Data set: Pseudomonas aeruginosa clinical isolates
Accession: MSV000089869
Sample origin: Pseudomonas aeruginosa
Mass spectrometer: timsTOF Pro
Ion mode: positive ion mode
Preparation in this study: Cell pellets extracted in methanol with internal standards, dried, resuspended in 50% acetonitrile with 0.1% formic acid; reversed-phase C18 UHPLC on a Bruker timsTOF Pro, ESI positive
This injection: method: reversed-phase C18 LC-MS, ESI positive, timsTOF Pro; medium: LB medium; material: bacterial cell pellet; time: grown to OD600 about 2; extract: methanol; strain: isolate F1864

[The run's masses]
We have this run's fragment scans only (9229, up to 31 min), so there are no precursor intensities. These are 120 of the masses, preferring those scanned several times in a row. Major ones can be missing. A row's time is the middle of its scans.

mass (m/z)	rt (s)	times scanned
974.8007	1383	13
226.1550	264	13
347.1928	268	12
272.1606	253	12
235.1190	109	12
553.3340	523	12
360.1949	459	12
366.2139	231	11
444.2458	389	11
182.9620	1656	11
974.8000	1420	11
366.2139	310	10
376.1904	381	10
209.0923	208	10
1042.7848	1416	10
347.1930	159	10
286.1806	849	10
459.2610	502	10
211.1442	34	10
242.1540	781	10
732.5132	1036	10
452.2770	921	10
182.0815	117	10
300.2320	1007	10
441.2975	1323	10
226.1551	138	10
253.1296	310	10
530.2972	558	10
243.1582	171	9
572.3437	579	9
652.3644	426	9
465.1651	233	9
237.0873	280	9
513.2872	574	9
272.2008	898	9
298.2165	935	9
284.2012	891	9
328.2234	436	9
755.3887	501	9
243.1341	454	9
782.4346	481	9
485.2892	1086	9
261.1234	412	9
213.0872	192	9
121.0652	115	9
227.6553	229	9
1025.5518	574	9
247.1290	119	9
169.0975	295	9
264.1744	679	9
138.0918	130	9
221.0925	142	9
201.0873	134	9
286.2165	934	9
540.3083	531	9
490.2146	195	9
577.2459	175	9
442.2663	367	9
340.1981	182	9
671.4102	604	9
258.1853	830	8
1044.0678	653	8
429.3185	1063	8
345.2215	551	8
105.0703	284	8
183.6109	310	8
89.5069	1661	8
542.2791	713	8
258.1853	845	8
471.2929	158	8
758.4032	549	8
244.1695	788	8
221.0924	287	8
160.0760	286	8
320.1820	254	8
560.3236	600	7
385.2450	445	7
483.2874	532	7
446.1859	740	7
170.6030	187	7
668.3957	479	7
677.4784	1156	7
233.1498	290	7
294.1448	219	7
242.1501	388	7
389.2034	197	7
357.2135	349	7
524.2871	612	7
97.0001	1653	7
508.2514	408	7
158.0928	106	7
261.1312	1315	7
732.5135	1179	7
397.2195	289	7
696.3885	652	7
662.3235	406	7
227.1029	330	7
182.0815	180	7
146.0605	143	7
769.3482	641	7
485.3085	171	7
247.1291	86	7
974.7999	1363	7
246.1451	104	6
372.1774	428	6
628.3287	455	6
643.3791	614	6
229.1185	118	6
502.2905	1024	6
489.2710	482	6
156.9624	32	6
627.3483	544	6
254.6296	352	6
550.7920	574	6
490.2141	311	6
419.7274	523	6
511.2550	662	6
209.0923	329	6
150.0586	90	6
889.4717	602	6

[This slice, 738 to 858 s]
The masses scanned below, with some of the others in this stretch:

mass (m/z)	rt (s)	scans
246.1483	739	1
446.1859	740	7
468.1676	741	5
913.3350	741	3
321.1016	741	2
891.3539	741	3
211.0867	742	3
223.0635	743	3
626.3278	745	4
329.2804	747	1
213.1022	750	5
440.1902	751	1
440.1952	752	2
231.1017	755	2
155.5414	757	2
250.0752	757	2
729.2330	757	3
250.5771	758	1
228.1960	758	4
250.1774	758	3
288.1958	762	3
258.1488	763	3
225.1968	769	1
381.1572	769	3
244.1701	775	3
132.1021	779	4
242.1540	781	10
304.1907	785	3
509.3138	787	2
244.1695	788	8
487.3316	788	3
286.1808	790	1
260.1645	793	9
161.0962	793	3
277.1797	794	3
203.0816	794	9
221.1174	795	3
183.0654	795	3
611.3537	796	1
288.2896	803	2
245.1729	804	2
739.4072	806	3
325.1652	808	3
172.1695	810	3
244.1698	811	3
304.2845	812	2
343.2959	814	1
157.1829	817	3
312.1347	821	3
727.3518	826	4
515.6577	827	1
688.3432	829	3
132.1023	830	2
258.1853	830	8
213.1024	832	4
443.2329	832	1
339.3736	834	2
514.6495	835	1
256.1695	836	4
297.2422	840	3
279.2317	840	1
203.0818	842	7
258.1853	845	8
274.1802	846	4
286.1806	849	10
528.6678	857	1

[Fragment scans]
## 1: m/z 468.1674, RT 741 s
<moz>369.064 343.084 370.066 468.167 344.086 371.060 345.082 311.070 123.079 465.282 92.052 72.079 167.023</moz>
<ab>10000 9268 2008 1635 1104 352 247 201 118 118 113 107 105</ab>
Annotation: Ion formula C21H27N5NaO4S+; adduct and structure open. (p = 0.92) Likely class: Benzene and substituted derivatives.

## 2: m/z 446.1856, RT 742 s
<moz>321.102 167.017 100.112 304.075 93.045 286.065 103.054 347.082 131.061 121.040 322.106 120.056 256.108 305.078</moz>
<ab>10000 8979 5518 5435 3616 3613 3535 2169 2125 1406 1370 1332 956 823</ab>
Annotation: Fragment formulas: 321.102 C14H17N4O3S+, 304.075 C14H14N3O3S+, 286.065 C14H12N3O2S+, 167.017 C8H7O2S+, 100.112 C6H14N+, 93.045 C5H5N2+. C21H28N5O4S+; most likely C21H27N5O4S as [M+H]+. No structure assigned. (p = 1.00) Likely class: Benzene and substituted derivatives.

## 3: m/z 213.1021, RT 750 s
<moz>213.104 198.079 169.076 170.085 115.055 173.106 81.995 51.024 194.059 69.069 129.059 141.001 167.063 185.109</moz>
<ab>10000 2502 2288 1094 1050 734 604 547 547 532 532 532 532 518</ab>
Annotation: Assigned ions: 169.076 C11H9N2+, 115.055 C9H7+, 51.024 C4H3+. C13H13N2O+; most likely C13H12N2O as [M+H]+. No structure assigned. (p = 0.92).
Structure candidates for C13H12N2O [M+H]+, most likely first:
34% Harmine, COc1ccc2c(c1)[nH]c1c(C)nccc12
10% 6-Methoxyharman, COc1ccc2[nH]c3c(C)nccc3c2c1
56% something else

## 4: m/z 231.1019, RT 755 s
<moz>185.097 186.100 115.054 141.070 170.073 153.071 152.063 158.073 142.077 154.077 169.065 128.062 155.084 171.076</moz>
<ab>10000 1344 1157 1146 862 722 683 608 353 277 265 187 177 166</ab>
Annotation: Peaks explained: 185.097 C13H13O+, 141.070 C11H9+, 115.054 C9H7+. Ion formula C14H15O3+; adduct and structure open. (p = 1.00) Likely class: Naphthalenes.

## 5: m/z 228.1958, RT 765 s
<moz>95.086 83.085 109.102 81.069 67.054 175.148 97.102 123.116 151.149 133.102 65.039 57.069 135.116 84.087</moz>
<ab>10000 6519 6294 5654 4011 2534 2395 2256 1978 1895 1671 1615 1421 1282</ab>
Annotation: Ion formula C13H26NO2+; adduct and structure open. (p = 1.00)

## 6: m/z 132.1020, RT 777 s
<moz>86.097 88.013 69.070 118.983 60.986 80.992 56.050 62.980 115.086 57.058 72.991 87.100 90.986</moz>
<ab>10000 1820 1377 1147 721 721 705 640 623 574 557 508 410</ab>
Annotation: C6H14NO2+; most likely C6H13NO2 as [M+H]+. No structure assigned. (p = 0.94). Likely class: Carboxylic acids and derivatives.
Structure candidates for C6H13NO2 [M+H]+, most likely first:
32% Leucine, CC(C)CC(N)C(=O)O
4% Isoleucine, CCC(C)C(N)C(=O)O
64% something else

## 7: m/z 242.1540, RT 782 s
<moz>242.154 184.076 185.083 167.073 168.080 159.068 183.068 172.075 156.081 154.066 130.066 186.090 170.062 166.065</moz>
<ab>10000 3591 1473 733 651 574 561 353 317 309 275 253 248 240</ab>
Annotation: Fragment formulas: 184.076 C12H10NO+, 172.075 C11H10NO+, 156.081 C11H10N+, 154.066 C11H8N+. Formula only (level 4): ion C16H20NO+; adduct uncertain.

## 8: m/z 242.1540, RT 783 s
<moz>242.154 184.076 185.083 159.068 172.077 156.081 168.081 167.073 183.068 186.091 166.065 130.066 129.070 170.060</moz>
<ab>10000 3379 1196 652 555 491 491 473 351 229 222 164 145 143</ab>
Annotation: Level 4: C16H20NO+.

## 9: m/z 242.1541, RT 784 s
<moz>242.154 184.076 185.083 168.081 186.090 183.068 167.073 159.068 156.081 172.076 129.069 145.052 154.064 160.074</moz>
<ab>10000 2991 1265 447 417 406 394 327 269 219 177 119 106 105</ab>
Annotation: Fragment formulas: 184.076 C12H10NO+, 172.076 C11H10NO+, 168.081 C12H10N+, 156.081 C11H10N+. Precursor ion composition C16H20NO+; no structure assigned.

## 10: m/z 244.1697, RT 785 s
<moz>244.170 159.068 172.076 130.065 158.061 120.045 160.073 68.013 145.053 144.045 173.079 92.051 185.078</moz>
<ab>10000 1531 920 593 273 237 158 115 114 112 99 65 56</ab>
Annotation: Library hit: HHQ; C16H21NO; [M+H]+; C(CCCCC)Cc1cc(=O)c2ccccc2[nH]1. Class: Organoheterocyclic compounds / Quinolines and derivatives.

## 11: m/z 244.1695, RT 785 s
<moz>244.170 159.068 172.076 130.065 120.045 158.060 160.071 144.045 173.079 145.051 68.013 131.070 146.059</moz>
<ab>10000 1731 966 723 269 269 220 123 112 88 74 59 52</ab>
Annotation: [M+H]+ of C16H21NO: HHQ, CCCCCCCc1cc(=O)c2ccccc2[nH]1. (p = 0.97). Likely class: Quinolines and derivatives.
Structure candidates for C16H21NO [M+H]+, most likely first:
97% HHQ, CCCCCCCc1cc(=O)c2ccccc2[nH]1
3% something else

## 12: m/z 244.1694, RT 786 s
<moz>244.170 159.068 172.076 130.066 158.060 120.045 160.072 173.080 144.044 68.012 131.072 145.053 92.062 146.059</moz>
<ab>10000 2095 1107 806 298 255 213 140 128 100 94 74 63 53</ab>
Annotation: Assigned ions: 172.076 C11H10NO+, 158.060 C10H8NO+, 144.044 C9H6NO+, 130.066 C9H8N+, 120.045 C7H6NO+. [M+H]+ of C16H21NO: HHQ, CCCCCCCc1cc(=O)c2ccccc2[nH]1. (p = 0.97). Likely class: Quinolines and derivatives.
Structure candidates for C16H21NO [M+H]+, most likely first:
97% HHQ, CCCCCCCc1cc(=O)c2ccccc2[nH]1
3% something else

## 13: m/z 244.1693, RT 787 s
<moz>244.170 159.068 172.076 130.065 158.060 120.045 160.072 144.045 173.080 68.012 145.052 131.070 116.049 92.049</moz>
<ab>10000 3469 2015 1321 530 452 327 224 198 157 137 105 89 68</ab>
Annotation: Fragment formulas: 172.076 C11H10NO+, 158.060 C10H8NO+, 144.045 C9H6NO+, 130.065 C9H8N+, 120.045 C7H6NO+, 116.049 C8H6N+. Level 2: HHQ | C16H21NO | [M+H]+ | CCCCCCCc1cc(=O)c2ccccc2[nH]1. Belongs to Organoheterocyclic compounds / Quinolines and derivatives.

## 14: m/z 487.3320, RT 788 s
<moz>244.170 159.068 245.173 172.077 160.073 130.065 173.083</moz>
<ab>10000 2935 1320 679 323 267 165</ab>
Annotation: Elutes with scan 10, and the two masses fit one molecule, C16H21NO, as [M+H]+ there and [2M+H]+ here. So this ion is probably C32H43N2O2+.

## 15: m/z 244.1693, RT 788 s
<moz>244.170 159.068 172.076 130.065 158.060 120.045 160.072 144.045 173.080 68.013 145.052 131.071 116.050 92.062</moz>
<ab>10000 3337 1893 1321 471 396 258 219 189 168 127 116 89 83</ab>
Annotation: Fragment formulas: 172.076 C11H10NO+, 158.060 C10H8NO+, 144.045 C9H6NO+, 130.065 C9H8N+, 120.045 C7H6NO+, 68.013 C3H2NO+. HHQ, C16H21NO, [M+H]+, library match (level 2). SMILES CCCCCCCc1cc(=O)c2ccccc2[nH]1. (Organoheterocyclic compounds / Quinolines and derivatives)

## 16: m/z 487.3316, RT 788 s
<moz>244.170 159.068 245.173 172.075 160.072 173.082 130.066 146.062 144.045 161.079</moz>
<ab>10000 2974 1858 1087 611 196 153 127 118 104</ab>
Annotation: Elutes with scan 10, and together they fit one molecule, C16H21NO, as [M+H]+ there and [2M+H]+ here. The ion is then C32H43N2O2+.

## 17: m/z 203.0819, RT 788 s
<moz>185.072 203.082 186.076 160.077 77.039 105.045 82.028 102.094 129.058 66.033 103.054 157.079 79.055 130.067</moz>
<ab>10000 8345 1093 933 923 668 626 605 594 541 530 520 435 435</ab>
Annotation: Level 3: C11H10N2O2 | [M+H]+ | Vasicinone or isomer | O=c1c2ccccc2nc2n1CCC2O. Belongs to Organoheterocyclic compounds / Diazanaphthalenes.

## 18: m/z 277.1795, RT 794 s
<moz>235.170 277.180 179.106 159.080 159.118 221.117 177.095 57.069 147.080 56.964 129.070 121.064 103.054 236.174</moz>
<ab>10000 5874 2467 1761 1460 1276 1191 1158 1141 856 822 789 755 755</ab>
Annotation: Ion formula C17H25O3+; adduct and structure open. (p = 0.97)

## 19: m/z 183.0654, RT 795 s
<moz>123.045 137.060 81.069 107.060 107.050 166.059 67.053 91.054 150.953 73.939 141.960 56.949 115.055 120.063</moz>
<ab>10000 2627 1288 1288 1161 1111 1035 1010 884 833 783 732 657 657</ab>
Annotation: C9H11O4+; most likely C9H10O4 as [M+H]+. No structure assigned. (p = 0.94).
Structure candidates for C9H10O4 [M+H]+, most likely first:
14% 3,5-Dihydroxyphenylpropionoic acid, O=C(O)CCc1cc(O)cc(O)c1
5% Dihydrocaffeic acid, O=C(O)CCc1ccc(O)c(O)c1
81% something else

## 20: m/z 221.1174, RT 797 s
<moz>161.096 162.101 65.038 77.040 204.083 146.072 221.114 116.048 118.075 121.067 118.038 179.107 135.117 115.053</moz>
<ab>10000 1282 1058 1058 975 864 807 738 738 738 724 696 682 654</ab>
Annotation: Ion formula C13H17O3+; adduct and structure open. (p = 1.00)

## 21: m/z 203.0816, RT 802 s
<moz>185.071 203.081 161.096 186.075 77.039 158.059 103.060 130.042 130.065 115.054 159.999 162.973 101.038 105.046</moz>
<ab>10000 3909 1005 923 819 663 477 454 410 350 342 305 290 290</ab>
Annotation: The precursor loses H2O (water) to 185.071. Diagnostic: 77.039 phenyl. [M+H]+ of C11H10N2O2. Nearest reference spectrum Vasicinone, c1cccc2c(=O)n3c(nc12)C(O)CC3; the fit is partial, so an isomer is as likely. Compound class: Diazanaphthalenes.

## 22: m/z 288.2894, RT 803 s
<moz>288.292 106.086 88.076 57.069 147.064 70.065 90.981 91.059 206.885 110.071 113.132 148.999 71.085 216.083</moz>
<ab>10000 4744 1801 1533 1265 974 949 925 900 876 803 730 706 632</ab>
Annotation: Peaks explained: 106.086 C4H12NO2+, 88.076 C4H10NO+. Ion formula C17H38NO2+; adduct and structure open. (p = 0.95)

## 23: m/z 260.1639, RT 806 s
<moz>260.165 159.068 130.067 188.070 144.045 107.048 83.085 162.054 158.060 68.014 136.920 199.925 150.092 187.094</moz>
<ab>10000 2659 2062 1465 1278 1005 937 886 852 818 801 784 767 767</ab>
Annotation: Peaks explained: 162.054 C9H8NO2+, 158.060 C10H8NO+, 144.045 C9H6NO+, 83.085 C6H11+. Ion formula C16H22NO2+; adduct and structure open. (p = 0.94)

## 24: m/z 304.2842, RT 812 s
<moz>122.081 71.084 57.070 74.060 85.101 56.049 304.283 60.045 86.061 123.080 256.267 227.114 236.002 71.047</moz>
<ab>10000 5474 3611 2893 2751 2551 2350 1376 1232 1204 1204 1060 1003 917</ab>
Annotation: Fragment formulas: 122.081 C4H12NO3+, 74.060 C3H8NO+, 57.070 C4H9+. C17H38NO3+; most likely C17H37NO3 as [M+H]+. No structure assigned. (p = 0.78).
Structure candidates for C17H37NO3 [M+H]+, most likely first:
51% N,N-bis(2-hydroxyethyl)tridecan-1-amine oxide, CCCCCCCCCCCCC[N+]([O-])(CCO)CCO
3% CCCCCCCCCCCC(C)[N+]([O-])(CCO)CCO (in silico)
46% something else

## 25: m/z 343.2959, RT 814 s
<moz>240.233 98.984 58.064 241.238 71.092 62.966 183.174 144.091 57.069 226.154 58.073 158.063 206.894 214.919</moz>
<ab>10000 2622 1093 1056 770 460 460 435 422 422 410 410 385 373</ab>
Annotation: Ion formula C19H39N2O3+; adduct and structure open. (p = 0.98) Likely class: Carboxylic acids and derivatives. A better scan would help confirm this.

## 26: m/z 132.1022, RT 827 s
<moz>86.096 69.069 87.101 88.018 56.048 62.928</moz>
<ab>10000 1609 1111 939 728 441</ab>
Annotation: Assigned product ions: 86.096 C5H12N+, 69.069 C5H9+. C6H14NO2+; most likely C6H13NO2 as [M+H]+. No structure assigned. (p = 0.96). Likely class: Carboxylic acids and derivatives.
Structure candidates for C6H13NO2 [M+H]+, most likely first:
32% Leucine, CC(C)CC(N)C(=O)O
4% Isoleucine, CCC(C)C(N)C(=O)O
64% something else

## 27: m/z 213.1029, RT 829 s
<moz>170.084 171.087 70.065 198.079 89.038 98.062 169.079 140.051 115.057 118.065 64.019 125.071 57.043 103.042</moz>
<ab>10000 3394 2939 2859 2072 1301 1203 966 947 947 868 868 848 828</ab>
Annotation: C13H13N2O+; most likely C13H12N2O as [M+H]+. No structure assigned. (p = 0.94).
Structure candidates for C13H12N2O [M+H]+, most likely first:
25% Harmine, COc1ccc2c(c1)[nH]c1c(C)nccc12
13% 7-methoxy-1-methyl-2H-pyrido[3,4-b]indole, COc1ccc2c3cc[nH]c(C)c-3nc2c1
9% 6-Methoxyharman, COc1ccc2[nH]c3c(C)nccc3c2c1
3% COc1ccc2nc3c(C)[nH]ccc-3c2c1 (in silico)
50% something else

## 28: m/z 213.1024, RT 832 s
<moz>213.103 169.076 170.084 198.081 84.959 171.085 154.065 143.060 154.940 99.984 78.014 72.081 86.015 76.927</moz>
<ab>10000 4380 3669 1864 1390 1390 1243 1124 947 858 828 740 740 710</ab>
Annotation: C13H13N2O+; most likely C13H12N2O as [M+H]+. No structure assigned. (p = 0.91).
Structure candidates for C13H12N2O [M+H]+, most likely first:
43% Harmine, COc1ccc2c(c1)[nH]c1c(C)nccc12
13% 6-Methoxyharman, COc1ccc2[nH]c3c(C)nccc3c2c1
3% 7-methoxy-1-methyl-2H-pyrido[3,4-b]indole, COc1ccc2c3cc[nH]c(C)c-3nc2c1
41% something else

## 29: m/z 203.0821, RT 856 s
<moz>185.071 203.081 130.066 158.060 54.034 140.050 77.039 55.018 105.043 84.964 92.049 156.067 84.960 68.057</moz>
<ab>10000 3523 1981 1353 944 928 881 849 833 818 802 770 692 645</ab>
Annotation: Losses: H2O (water) to 185.071. Marker ions: 77.039 phenyl. Tentative: Vasicinone (C11H10N2O2, [M+H]+), O=c1c2ccccc2nc2n1CCC2O, or a close isomer. (Organoheterocyclic compounds / Diazanaphthalenes)

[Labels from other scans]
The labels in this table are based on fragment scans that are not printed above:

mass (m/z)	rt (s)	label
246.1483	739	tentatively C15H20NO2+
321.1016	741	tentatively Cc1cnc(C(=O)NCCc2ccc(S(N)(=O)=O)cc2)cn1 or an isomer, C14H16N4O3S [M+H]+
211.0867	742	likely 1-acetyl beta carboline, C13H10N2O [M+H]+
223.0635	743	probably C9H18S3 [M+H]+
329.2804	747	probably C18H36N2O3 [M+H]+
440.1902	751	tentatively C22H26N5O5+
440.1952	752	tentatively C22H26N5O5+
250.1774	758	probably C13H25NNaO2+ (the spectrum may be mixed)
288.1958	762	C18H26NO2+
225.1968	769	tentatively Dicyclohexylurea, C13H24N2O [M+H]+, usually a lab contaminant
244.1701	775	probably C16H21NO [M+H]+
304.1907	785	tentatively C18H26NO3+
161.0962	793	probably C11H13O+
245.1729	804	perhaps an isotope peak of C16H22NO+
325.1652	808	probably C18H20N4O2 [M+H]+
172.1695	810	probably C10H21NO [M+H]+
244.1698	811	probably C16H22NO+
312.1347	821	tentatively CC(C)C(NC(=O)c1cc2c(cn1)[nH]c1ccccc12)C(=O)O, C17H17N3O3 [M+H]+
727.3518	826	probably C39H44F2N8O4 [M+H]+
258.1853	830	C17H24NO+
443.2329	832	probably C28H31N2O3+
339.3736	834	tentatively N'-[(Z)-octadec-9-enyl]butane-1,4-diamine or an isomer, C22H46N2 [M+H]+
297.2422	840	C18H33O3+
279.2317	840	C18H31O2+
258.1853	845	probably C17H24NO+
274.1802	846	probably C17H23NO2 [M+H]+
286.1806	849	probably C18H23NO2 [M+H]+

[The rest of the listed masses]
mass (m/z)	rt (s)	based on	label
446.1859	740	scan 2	probably C21H27N5O4S [M+H]+
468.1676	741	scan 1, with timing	probably [M+Na]+ of the molecule that gives 446.1859 (C21H27N5O4S)
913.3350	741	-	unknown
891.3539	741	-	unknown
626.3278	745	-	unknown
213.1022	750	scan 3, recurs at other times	probably C13H12N2O [M+H]+ (perhaps background, or a peak's tail)
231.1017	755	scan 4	C14H15O3+
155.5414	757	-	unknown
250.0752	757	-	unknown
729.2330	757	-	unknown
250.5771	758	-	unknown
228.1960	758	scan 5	C13H26NO2+
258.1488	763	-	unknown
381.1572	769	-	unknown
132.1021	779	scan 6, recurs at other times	probably C6H13NO2 [M+H]+ (perhaps background, or a peak's tail)
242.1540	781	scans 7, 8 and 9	C16H20NO+
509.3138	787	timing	probably [2M+Na]+ of the molecule that gives 244.1695 (putatively HHQ)
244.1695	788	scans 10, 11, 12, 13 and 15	putatively HHQ, C16H21NO [M+H]+
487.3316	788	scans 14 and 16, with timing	probably [2M+H]+ of the molecule that gives 244.1695 (putatively HHQ)
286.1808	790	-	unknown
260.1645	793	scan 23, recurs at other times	C16H22NO2+ (perhaps background, or a peak's tail)
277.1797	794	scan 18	C17H25O3+
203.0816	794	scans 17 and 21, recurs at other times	tentatively Vasicinone or an isomer, C11H10N2O2 [M+H]+ (perhaps background, or a peak's tail)
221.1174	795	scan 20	C13H17O3+
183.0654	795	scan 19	probably C9H10O4 [M+H]+
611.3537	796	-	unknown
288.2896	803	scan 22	C17H38NO2+
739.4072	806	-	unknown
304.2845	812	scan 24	probably C17H37NO3 [M+H]+
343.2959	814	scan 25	probably C19H39N2O3+
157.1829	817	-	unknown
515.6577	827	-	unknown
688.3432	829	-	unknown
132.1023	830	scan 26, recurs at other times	probably C6H13NO2 [M+H]+ (perhaps background, or a peak's tail)
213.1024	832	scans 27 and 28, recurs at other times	probably C13H12N2O [M+H]+ (perhaps background, or a peak's tail)
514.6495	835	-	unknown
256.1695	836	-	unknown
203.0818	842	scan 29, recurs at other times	tentatively Vasicinone or an isomer, C11H10N2O2 [M+H]+ (perhaps background, or a peak's tail)
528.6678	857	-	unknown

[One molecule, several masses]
- At 740 s, 2 masses probably come from one molecule, C21H27N5O4S: 446.1859 [M+H]+ and 468.1676 [M+Na]+.
- At 788 s, 3 masses probably come from one molecule, putatively HHQ (C16H21NO): 244.1695 [M+H]+, 487.3316 [2M+H]+ and 509.3138 [2M+Na]+.